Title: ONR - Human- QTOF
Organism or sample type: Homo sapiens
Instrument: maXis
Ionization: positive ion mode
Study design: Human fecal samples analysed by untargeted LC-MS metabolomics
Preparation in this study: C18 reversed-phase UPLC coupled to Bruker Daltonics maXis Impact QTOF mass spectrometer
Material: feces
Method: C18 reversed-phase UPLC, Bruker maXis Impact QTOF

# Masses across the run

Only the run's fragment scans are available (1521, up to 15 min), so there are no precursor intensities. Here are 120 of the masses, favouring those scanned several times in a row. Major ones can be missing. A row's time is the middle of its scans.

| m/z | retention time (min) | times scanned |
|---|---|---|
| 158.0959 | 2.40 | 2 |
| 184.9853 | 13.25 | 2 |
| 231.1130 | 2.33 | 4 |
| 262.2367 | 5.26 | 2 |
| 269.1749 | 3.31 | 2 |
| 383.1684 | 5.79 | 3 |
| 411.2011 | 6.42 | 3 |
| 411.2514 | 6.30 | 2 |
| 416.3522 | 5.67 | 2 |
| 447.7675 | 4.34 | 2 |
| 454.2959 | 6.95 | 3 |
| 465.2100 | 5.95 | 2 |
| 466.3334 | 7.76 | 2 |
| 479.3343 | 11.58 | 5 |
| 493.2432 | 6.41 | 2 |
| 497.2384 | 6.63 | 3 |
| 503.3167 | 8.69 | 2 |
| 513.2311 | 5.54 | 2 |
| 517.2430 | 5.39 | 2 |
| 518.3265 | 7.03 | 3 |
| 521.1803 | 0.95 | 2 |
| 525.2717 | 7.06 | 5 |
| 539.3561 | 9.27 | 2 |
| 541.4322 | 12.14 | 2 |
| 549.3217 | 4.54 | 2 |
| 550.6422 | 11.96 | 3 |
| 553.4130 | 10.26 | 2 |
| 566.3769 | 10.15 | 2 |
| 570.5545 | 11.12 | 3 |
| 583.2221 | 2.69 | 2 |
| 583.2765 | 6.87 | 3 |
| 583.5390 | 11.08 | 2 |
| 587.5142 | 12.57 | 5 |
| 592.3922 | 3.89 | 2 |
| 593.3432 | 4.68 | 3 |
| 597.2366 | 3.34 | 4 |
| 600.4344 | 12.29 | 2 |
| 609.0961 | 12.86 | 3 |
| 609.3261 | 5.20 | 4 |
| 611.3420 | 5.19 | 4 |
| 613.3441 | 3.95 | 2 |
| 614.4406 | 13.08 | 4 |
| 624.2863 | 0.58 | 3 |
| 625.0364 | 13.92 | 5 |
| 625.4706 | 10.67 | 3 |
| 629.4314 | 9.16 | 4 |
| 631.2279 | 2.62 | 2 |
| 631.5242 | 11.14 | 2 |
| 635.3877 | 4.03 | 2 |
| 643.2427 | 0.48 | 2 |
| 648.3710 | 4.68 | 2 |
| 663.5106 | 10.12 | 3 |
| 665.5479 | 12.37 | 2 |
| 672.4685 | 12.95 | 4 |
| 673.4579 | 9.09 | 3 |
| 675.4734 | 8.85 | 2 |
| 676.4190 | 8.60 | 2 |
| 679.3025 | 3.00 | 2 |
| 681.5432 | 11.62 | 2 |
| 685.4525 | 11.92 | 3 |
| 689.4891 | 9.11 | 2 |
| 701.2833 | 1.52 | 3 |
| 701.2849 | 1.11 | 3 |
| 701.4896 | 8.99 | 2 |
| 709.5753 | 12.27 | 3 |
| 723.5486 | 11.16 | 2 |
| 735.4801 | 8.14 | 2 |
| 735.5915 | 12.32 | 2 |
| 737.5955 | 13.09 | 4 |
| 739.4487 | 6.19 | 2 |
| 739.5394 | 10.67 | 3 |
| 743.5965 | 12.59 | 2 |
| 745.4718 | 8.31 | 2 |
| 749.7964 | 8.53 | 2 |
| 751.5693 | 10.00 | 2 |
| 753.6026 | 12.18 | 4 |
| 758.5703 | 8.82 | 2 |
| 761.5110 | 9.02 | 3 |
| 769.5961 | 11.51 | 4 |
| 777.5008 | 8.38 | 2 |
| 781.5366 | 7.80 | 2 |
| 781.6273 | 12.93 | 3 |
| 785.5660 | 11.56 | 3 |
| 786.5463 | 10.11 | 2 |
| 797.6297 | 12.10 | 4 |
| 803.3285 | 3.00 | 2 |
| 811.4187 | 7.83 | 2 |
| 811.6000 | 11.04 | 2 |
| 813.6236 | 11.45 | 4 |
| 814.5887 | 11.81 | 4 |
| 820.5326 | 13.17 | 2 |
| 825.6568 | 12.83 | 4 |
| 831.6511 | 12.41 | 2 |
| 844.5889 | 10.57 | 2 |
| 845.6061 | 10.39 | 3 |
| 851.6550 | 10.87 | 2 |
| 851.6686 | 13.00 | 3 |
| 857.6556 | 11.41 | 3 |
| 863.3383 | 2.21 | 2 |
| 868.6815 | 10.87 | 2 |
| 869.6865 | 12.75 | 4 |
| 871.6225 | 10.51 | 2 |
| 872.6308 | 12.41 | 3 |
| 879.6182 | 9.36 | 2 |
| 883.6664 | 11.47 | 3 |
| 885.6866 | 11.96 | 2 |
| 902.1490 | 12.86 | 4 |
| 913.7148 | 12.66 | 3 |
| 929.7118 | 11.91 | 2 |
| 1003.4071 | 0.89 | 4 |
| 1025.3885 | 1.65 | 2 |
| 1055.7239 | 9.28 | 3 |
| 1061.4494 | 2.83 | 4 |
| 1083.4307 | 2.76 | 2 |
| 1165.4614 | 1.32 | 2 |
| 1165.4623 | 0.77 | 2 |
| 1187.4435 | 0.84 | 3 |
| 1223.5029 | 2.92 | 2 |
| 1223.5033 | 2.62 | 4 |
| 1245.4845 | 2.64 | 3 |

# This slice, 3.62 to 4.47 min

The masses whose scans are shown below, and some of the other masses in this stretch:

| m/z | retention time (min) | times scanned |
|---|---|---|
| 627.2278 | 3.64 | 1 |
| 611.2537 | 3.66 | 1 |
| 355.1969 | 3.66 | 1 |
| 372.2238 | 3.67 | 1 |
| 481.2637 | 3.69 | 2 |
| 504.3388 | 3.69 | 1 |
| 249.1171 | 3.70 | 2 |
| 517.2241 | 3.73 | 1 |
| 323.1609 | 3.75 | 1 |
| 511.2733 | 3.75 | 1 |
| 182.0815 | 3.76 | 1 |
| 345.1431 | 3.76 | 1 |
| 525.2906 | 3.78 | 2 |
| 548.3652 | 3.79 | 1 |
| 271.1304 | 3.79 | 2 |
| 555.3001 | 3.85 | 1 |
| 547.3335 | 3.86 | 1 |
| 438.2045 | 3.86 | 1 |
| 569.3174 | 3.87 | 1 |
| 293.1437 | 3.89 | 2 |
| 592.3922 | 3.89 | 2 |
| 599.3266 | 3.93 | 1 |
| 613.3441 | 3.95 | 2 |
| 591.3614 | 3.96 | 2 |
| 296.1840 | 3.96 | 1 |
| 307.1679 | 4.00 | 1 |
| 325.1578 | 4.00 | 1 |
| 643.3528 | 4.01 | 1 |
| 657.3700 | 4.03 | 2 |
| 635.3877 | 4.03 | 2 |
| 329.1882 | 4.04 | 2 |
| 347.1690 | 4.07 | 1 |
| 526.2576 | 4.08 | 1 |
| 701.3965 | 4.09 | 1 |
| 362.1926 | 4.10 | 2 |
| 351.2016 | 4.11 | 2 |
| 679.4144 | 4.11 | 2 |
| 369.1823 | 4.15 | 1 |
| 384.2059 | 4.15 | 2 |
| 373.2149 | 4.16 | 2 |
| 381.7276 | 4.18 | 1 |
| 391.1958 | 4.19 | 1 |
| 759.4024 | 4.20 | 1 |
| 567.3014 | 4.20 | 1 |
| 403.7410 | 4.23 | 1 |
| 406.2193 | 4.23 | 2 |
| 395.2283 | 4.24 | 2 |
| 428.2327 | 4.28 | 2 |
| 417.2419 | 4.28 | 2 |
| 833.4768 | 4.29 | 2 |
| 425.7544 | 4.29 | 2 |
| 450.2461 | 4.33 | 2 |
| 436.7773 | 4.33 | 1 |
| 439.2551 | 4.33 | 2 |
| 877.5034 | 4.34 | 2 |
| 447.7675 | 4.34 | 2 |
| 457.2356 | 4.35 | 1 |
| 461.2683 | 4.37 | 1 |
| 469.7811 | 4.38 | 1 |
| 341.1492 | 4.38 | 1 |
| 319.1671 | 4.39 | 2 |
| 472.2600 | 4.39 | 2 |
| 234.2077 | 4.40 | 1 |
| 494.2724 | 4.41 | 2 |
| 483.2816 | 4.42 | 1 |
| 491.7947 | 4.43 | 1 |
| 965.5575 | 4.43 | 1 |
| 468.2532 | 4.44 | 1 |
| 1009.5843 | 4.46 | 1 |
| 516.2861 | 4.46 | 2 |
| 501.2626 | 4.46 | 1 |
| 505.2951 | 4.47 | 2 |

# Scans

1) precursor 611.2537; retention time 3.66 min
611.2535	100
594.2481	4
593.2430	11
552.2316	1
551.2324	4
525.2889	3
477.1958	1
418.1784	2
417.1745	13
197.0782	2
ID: Tentative formulas, best first: C31H39N4O7S+, score 0.10. Mass differences fit H2O to 593.2430, C2H4O2 to 551.2324.

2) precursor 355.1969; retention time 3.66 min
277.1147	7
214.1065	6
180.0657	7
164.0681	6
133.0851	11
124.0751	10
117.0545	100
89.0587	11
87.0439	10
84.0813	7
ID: Tentatively COC(=O)COCCOCCOCCOCCOCCOCCO (C15H30O9, [M+H]+). This scan alone may not settle the call.
Peak assignments: 133.0851: C6H13O3+ | 117.0545: C5H9O3+ | 89.0587: C4H9O2+ | 87.0439: C4H7O2+
Possible structures for C15H30O9 [M+H]+ (probability): COC(=O)COCCOCCOCCOCCOCCOCCO, p=0.54 | not listed, p=0.46

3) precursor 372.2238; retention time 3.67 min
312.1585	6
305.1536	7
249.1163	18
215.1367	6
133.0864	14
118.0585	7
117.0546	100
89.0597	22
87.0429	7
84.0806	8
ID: Appears at about the same time as scan 2, and the two masses fit one molecule, C15H30O9, as [M+H]+ there and [M+NH4]+ here. That would make the ion C15H34NO9+.
Peak assignments: 133.0864: C6H13O3+ | 117.0546: C5H9O3+ | 89.0597: C4H9O2+ | 87.0429: C4H7O2+
Possible structures for C15H30O9 [M+NH4]+ (probability): O=C(O)CCOCCOCCOCCOCCOCCOCCO, p=0.40 | COCC(=O)OCCOCCOCCOCCOCCOCCO, p=0.15 | COC(=O)COCCOCCOCCOCCOCCOCCO, p=0.12 | not listed, p=0.33

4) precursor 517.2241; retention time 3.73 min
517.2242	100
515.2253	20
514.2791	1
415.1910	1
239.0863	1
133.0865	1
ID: Best ion formula, uncertain: C22H38NaO12+. This scan alone may not settle the call.

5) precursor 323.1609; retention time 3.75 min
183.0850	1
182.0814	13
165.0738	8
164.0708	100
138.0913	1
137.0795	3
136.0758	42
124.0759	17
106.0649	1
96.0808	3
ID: Best ion formula, uncertain: C16H23N2O5+.
Peak assignments: 182.0814: C9H12NO3+ | 164.0708: C9H10NO2+ | 136.0758: C8H10NO+ | 124.0759: C7H10NO+

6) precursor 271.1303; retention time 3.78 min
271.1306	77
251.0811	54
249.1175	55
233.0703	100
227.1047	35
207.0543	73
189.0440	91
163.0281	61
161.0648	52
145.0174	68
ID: Probably not a sample metabolite as such: calcium adduct ion, CaC9H24N2O3Na+.

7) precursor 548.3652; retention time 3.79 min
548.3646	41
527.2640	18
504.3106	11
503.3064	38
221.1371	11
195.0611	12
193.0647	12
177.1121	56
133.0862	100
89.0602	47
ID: C24H54NO12+; most likely C24H50O12 as [M+NH4]+. No structure assigned.
Peak assignments: 548.3646: precursor | 503.3064: C22H47O12+ (C2H7N lost) | 221.1371: C10H21O5+ | 193.0647: C14H9O+ | 177.1121: C8H17O4+ | 133.0862: C6H13O3+ | 89.0602: C4H9O2+
Possible structures for C24H50O12 [M+NH4]+ (probability): CCOCCOCCOCCOCCOCCOCCOCCOCCOCCOCCOCCO (in silico), p=0.17 | not listed, p=0.83

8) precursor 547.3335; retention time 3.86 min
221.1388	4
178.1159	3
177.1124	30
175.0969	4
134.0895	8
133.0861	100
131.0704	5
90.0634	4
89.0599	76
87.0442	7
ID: [M+H]+ of C24H50O13, probably dodecaethylene glycol, OCCOCCOCCOCCOCCOCCOCCOCCOCCOCCOCCOCCO.
Peak assignments: 177.1124: C8H17O4+ from *CCOCCOCCOCCO | 133.0861: C6H13O3+ from *CCOCCOCCO | 131.0704: C6H11O3+ | 89.0599: C4H9O2+ from *CCOCCO | 87.0442: C4H7O2+
Possible structures for C24H50O13 [M+H]+ (probability): dodecaethylene glycol, OCCOCCOCCOCCOCCOCCOCCOCCOCCOCCOCCOCCO, p=0.83 | not listed, p=0.17

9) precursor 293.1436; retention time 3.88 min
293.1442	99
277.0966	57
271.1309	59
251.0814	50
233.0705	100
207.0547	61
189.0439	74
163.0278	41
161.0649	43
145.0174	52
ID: Probably not a sample metabolite as such: calcium adduct ion, CaC15H25O3+.

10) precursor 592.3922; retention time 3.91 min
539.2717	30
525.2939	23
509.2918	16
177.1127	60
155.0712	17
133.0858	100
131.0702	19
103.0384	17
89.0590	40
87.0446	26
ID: [M+NH4]+ of C26H54O13; a weak lead is OCCOCCOCCOCCOCCOCCCCOCCOCCOCCOCCOCCOCCO or something close to it.
Peak assignments: 177.1127: C8H17O4+ | 155.0712: C8H11O3+ | 133.0858: C6H13O3+ | 131.0702: C6H11O3+ | 103.0384: C4H7O3+ | 89.0590: C4H9O2+ | 87.0446: C4H7O2+
Possible structures for C26H54O13 [M+NH4]+ (probability): OCCOCCOCCOCCOCCOCCCCOCCOCCOCCOCCOCCOCCO, p=0.40 | not listed, p=0.60

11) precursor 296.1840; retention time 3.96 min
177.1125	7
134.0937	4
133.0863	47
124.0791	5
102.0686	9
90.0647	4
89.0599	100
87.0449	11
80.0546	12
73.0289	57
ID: Tentative formulas, best first: C16H26NO4+, score 0.14. Small ions: 89.0599 C4H9O2+, 87.0449 C4H7O2+, 73.0289 C3H5O2+. Commonly read as 89.0599 (polyethylene glycol unit), though other structures fit.

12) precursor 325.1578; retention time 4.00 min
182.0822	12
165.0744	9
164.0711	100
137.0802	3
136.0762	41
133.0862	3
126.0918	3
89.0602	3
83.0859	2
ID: Tentative formulas, best first: C16H25N2O3S+, score 0.09.

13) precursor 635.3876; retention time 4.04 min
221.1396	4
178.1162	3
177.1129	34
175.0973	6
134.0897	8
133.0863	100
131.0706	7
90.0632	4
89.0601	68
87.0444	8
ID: [M+H]+ of C28H58O15, probably HO-PEG14-OH, OCCOCCOCCOCCOCCOCCOCCOCCOCCOCCOCCOCCOCCOCCO.
Peak assignments: 177.1129: C8H17O4+ from *CCOCCOCCOCCO | 175.0973: C8H15O4+ | 133.0863: C6H13O3+ from *CCOCCOCCO | 131.0706: C6H11O3+ | 89.0601: C4H9O2+ from *CCOCCO | 87.0444: C4H7O2+
Possible structures for C28H58O15 [M+H]+ (probability): HO-PEG14-OH, OCCOCCOCCOCCOCCOCCOCCOCCOCCOCCOCCOCCOCCOCCO, p=0.82 | not listed, p=0.18

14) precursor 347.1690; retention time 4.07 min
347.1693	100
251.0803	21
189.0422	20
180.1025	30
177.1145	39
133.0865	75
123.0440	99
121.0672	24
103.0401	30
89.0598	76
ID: Small ions: 89.0598 C4H9O2+. Commonly read as 89.0598 (polyethylene glycol unit), though other structures fit.

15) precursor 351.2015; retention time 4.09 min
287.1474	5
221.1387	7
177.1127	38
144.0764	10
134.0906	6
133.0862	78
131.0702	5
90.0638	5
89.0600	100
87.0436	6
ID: Small ions: 89.0600 C4H9O2+, 87.0436 C4H7O2+. Commonly read as 89.0600 (polyethylene glycol unit), though other structures fit.

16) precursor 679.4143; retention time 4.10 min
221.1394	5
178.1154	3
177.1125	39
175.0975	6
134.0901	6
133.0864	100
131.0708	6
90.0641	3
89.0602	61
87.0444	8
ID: Tentatively HO-PEG15-OH, OCCOCCOCCOCCOCCOCCOCCOCCOCCOCCOCCOCCOCCOCCOCCO (C30H62O16, [M+H]+).
Peak assignments: 221.1394: C10H21O5+ | 177.1125: C8H17O4+ | 175.0975: C8H15O4+ | 133.0864: C6H13O3+ | 131.0708: C6H11O3+ | 89.0602: C4H9O2+ | 87.0444: C4H7O2+
Possible structures for C30H62O16 [M+H]+ (probability): HO-PEG15-OH, OCCOCCOCCOCCOCCOCCOCCOCCOCCOCCOCCOCCOCCOCCOCCO, p=0.69 | not listed, p=0.31

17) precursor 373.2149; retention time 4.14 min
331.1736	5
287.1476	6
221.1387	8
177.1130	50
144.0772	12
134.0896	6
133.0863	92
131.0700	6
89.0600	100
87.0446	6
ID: Probably not a sample metabolite as such: magnesium adduct ion, MgC17H35NO4S+.

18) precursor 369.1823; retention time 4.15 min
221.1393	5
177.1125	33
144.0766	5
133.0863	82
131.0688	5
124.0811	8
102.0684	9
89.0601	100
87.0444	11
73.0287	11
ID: Small ions: 89.0601 C4H9O2+, 87.0444 C4H7O2+, 73.0287 C3H5O2+. Commonly read as 89.0601 (polyethylene glycol unit), though other structures fit.

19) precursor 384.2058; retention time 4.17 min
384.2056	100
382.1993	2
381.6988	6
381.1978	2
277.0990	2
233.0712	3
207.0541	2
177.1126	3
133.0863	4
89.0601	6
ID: Best ion formula, uncertain: C19H30NO7+. The call may need more than this one scan.

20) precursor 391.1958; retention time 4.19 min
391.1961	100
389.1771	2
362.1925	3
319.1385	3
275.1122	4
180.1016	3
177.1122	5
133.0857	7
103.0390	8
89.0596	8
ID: Small ions: 89.0596 C4H9O2+. Commonly read as 89.0596 (polyethylene glycol unit), though other structures fit.

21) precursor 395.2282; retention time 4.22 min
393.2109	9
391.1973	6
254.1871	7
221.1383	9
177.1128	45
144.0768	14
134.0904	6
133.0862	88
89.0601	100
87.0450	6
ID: Probably not a sample metabolite as such: magnesium adduct ion, MgC18H33N3O5+.

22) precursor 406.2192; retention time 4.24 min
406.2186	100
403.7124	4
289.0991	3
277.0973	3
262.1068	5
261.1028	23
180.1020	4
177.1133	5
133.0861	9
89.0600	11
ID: Small ions: 89.0600 C4H9O2+. Commonly read as 89.0600 (polyethylene glycol unit), though other structures fit.

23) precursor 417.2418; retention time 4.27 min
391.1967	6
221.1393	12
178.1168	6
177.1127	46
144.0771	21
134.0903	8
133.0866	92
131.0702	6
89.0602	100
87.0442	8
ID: Small ions: 89.0602 C4H9O2+, 87.0442 C4H7O2+. Commonly read as 89.0602 (polyethylene glycol unit), though other structures fit.

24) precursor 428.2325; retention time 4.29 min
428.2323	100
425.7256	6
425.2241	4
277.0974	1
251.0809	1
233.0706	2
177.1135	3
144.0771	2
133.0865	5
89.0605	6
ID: Small ions: 89.0605 C4H9O2+. Commonly read as 89.0605 (polyethylene glycol unit), though other structures fit.

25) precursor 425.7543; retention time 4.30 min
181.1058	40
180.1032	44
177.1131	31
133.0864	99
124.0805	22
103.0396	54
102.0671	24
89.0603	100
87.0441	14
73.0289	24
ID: Small ions: 89.0603 C4H9O2+, 87.0441 C4H7O2+, 73.0289 C3H5O2+. Commonly read as 89.0603 (polyethylene glycol unit), though other structures fit.

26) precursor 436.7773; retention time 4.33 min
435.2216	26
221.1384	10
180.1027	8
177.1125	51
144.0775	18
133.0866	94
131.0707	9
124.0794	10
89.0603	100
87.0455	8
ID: Small ions: 89.0603 C4H9O2+, 87.0455 C4H7O2+. Commonly read as 89.0603 (polyethylene glycol unit), though other structures fit.

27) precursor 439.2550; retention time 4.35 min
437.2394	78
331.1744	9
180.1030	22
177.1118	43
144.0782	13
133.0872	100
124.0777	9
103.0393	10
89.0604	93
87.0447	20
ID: Small ions: 124.0777 C7H10NO+, 89.0604 C4H9O2+, 87.0447 C4H7O2+. Commonly read as 89.0604 (polyethylene glycol unit), though other structures fit.

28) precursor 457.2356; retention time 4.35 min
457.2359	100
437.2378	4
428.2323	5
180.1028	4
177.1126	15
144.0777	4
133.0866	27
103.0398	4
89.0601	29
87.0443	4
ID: Small ions: 89.0601 C4H9O2+, 87.0443 C4H7O2+. Commonly read as 89.0601 (polyethylene glycol unit), though other structures fit.

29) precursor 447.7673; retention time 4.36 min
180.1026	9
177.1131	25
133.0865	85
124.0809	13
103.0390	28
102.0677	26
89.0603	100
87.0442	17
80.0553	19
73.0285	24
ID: Small ions: 89.0603 C4H9O2+, 87.0442 C4H7O2+, 73.0285 C3H5O2+. Commonly read as 89.0603 (polyethylene glycol unit), though other structures fit.

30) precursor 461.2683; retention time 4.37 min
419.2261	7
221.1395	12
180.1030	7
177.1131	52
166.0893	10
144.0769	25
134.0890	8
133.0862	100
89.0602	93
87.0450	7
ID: Small ions: 89.0602 C4H9O2+, 87.0450 C4H7O2+. Commonly read as 89.0602 (polyethylene glycol unit), though other structures fit.

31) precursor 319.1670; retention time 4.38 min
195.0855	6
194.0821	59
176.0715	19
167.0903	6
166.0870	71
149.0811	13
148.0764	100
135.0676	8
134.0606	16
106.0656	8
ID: C17H23N2O4+; most likely C17H22N2O4 as [M+H]+. No structure assigned.
Peak assignments: 194.0821: C10H12NO3+ | 176.0715: C10H10NO2+ | 166.0870: C9H12NO2+ | 148.0764: C9H10NO+ | 134.0606: C8H8NO+ | 106.0656: C7H8N+

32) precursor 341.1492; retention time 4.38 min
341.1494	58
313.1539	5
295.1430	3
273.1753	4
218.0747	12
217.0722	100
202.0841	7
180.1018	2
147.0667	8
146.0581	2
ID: Elutes with scan 31, and together they fit one molecule, C17H22N2O4, as [M+H]+ there and [M+Na]+ here. That would make the ion C17H22N2NaO4+.
Peak assignments: 341.1494: precursor | 313.1539: C16H22N2NaO3+ (CO lost) | 147.0667: C6H11O4+

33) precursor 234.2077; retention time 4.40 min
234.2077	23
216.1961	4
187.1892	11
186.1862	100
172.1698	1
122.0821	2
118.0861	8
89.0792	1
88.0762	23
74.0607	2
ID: Tentatively N,N-bis(2-hydroxyethyl)octan-1-amine oxide, CCCCCCCC[N+]([O-])(CCO)CCO (C12H27NO3, [M+H]+).
Peak assignments: 234.2077: precursor | 216.1961: C12H26NO2+ (H2O lost) | 186.1862: C11H24NO+ (CH4O2 lost) | 118.0861: C5H12NO2+ | 88.0762: C4H10NO+
Possible structures for C12H27NO3 [M+H]+ (probability): N,N-bis(2-hydroxyethyl)octan-1-amine oxide, CCCCCCCC[N+]([O-])(CCO)CCO, p=0.54 | CCCCC(CC)C[N+]([O-])(CCO)CCO (in silico), p=0.04 | not listed, p=0.42

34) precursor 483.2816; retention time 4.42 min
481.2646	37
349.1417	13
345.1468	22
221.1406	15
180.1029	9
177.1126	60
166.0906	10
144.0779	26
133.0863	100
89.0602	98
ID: Small ions: 89.0602 C4H9O2+. Commonly read as 89.0602 (polyethylene glycol unit), though other structures fit.

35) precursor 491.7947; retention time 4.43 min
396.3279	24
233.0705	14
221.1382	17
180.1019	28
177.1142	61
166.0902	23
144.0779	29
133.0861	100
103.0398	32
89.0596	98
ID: Small ions: 89.0596 C4H9O2+. Commonly read as 89.0596 (polyethylene glycol unit), though other structures fit.

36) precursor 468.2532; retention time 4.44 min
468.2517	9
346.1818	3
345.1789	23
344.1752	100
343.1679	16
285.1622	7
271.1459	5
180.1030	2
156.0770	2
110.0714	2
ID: Tentative formulas, best first: C24H39NO6P+, score 0.35; C23H38N3O5S+, score 0.12.

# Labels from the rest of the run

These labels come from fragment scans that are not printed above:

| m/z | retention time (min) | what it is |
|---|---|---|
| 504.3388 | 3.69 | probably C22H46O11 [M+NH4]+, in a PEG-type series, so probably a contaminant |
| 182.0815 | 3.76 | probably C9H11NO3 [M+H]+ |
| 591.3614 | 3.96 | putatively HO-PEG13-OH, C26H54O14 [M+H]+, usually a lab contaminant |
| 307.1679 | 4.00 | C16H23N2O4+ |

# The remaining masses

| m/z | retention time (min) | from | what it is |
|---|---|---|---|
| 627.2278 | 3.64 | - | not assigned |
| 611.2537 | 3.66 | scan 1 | not assigned |
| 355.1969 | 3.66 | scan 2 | tentatively COC(=O)COCCOCCOCCOCCOCCOCCO, C15H30O9 [M+H]+, usually a lab contaminant |
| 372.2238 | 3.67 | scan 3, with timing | probably [M+NH4]+ of the molecule that gives 355.1969 (tentatively COC(=O)COCCOCCOCCOCCOCCOCCO), usually a lab contaminant |
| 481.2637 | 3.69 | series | likely an ethoxylated polymer, in a series 44.026 Da apart in neutral mass |
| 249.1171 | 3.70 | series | likely an ethoxylated polymer, in a series 44.026 Da apart in neutral mass |
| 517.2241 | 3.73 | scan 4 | tentatively C22H38NaO12+ |
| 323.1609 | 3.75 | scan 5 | tentatively C16H23N2O5+ |
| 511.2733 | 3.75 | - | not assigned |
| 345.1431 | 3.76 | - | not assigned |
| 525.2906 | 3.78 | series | likely an ethoxylated polymer, in a series 44.026 Da apart in neutral mass |
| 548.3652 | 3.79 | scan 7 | probably C24H50O12 [M+NH4]+, in a PEG-type series, so probably a contaminant |
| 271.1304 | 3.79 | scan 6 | probably a calcium adduct ion, in a PEG-type series, so probably a contaminant |
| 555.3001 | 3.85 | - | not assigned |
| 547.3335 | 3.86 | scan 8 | likely dodecaethylene glycol, C24H50O13 [M+H]+, usually a lab contaminant |
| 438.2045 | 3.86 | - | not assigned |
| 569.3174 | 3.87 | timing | probably [M+Na]+ of the molecule that gives 547.3335 (likely dodecaethylene glycol), usually a lab contaminant |
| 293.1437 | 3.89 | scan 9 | probably a calcium adduct ion, in a PEG-type series, so probably a contaminant |
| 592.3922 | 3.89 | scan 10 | tentatively OCCOCCOCCOCCOCCOCCCCOCCOCCOCCOCCOCCOCCO or an isomer, C26H54O13 [M+NH4]+, usually a lab contaminant |
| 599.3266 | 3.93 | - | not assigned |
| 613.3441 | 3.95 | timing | probably [M+Na]+ of the molecule that gives 591.3614 (putatively HO-PEG13-OH), usually a lab contaminant |
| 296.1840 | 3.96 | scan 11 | not assigned |
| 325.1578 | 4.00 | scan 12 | not assigned |
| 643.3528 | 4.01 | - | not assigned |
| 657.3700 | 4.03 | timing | probably [M+Na]+ of the molecule that gives 635.3877 (likely HO-PEG14-OH), usually a lab contaminant |
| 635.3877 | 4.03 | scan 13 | likely HO-PEG14-OH, C28H58O15 [M+H]+, usually a lab contaminant |
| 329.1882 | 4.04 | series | likely an ethoxylated polymer, in a series 44.026 Da apart in neutral mass |
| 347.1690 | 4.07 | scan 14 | not assigned |
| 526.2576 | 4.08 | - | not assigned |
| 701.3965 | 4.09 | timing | probably [M+Na]+ of the molecule that gives 679.4144 (tentatively HO-PEG15-OH), usually a lab contaminant |
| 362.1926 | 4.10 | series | likely an ethoxylated polymer, in a series 44.026 Da apart in neutral mass |
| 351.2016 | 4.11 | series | likely an ethoxylated polymer, in a series 44.026 Da apart in neutral mass |
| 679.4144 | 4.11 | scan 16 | tentatively HO-PEG15-OH, C30H62O16 [M+H]+, usually a lab contaminant |
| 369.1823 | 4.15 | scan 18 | not assigned |
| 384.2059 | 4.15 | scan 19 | tentatively C19H30NO7+, in a PEG-type series, so probably a contaminant |
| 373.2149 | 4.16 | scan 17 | probably a magnesium adduct ion, in a PEG-type series, so probably a contaminant |
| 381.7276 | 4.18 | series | likely an ethoxylated polymer, in a series 44.026 Da apart in neutral mass |
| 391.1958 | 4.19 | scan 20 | not assigned |
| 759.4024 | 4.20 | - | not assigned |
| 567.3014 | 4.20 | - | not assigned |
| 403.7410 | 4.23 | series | likely an ethoxylated polymer, in a series 44.026 Da apart in neutral mass |
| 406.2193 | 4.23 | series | likely an ethoxylated polymer, in a series 44.026 Da apart in neutral mass |
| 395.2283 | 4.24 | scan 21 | probably a magnesium adduct ion, in a PEG-type series, so probably a contaminant |
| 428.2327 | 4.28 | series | likely an ethoxylated polymer, in a series 44.026 Da apart in neutral mass |
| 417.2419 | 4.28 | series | likely an ethoxylated polymer, in a series 44.026 Da apart in neutral mass |
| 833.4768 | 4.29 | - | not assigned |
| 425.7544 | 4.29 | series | likely an ethoxylated polymer, in a series 44.026 Da apart in neutral mass |
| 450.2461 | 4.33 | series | likely an ethoxylated polymer, in a series 44.026 Da apart in neutral mass |
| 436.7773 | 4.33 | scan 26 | not assigned |
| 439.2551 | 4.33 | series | likely an ethoxylated polymer, in a series 44.026 Da apart in neutral mass |
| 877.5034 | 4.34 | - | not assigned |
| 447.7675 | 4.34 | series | likely an ethoxylated polymer, in a series 44.026 Da apart in neutral mass |
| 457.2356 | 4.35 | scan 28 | not assigned |
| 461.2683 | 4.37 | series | likely an ethoxylated polymer, in a series 44.026 Da apart in neutral mass |
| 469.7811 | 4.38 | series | likely an ethoxylated polymer, in a series 44.026 Da apart in neutral mass |
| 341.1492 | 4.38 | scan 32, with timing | probably [M+Na]+ of the molecule that gives 319.1671 (C17H22N2O4) |
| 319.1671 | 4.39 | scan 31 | probably C17H22N2O4 [M+H]+ |
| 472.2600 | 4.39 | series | likely an ethoxylated polymer, in a series 44.026 Da apart in neutral mass |
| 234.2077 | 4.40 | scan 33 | tentatively N,N-bis(2-hydroxyethyl)octan-1-amine oxide, C12H27NO3 [M+H]+, usually a lab contaminant |
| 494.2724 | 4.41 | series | likely an ethoxylated polymer, in a series 44.026 Da apart in neutral mass |
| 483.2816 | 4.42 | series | likely an ethoxylated polymer, in a series 44.026 Da apart in neutral mass |
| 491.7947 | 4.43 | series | likely an ethoxylated polymer, in a series 44.026 Da apart in neutral mass |
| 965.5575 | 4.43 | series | likely an ethoxylated polymer, in a series 44.026 Da apart in neutral mass |
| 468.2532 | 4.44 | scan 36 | not assigned |
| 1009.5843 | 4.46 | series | likely an ethoxylated polymer, in a series 44.026 Da apart in neutral mass |
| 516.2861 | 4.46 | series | likely an ethoxylated polymer, in a series 44.026 Da apart in neutral mass |
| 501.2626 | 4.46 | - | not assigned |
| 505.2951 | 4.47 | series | likely an ethoxylated polymer, in a series 44.026 Da apart in neutral mass |

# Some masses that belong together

- At 3.66 min, 2 masses probably come from one molecule, tentatively COC(=O)COCCOCCOCCOCCOCCOCCO (C15H30O9), usually a lab contaminant: 355.1969 [M+H]+ and 372.2238 [M+NH4]+.
- At 3.86 min, 2 masses probably come from one molecule, likely dodecaethylene glycol (C24H50O13), usually a lab contaminant: 547.3335 [M+H]+ and 569.3174 [M+Na]+.
- At 3.96 min, 2 masses probably come from one molecule, putatively HO-PEG13-OH (C26H54O14), usually a lab contaminant: 591.3614 [M+H]+ and 613.3441 [M+Na]+.
- At 4.03 min, 2 masses probably come from one molecule, likely HO-PEG14-OH (C28H58O15), usually a lab contaminant: 635.3877 [M+H]+ and 657.3700 [M+Na]+.
- At 4.11 min, 2 masses probably come from one molecule, tentatively HO-PEG15-OH (C30H62O16), usually a lab contaminant: 679.4144 [M+H]+ and 701.3965 [M+Na]+.
- At 4.39 min, 2 masses probably come from one molecule, C17H22N2O4: 319.1671 [M+H]+ and 341.1492 [M+Na]+.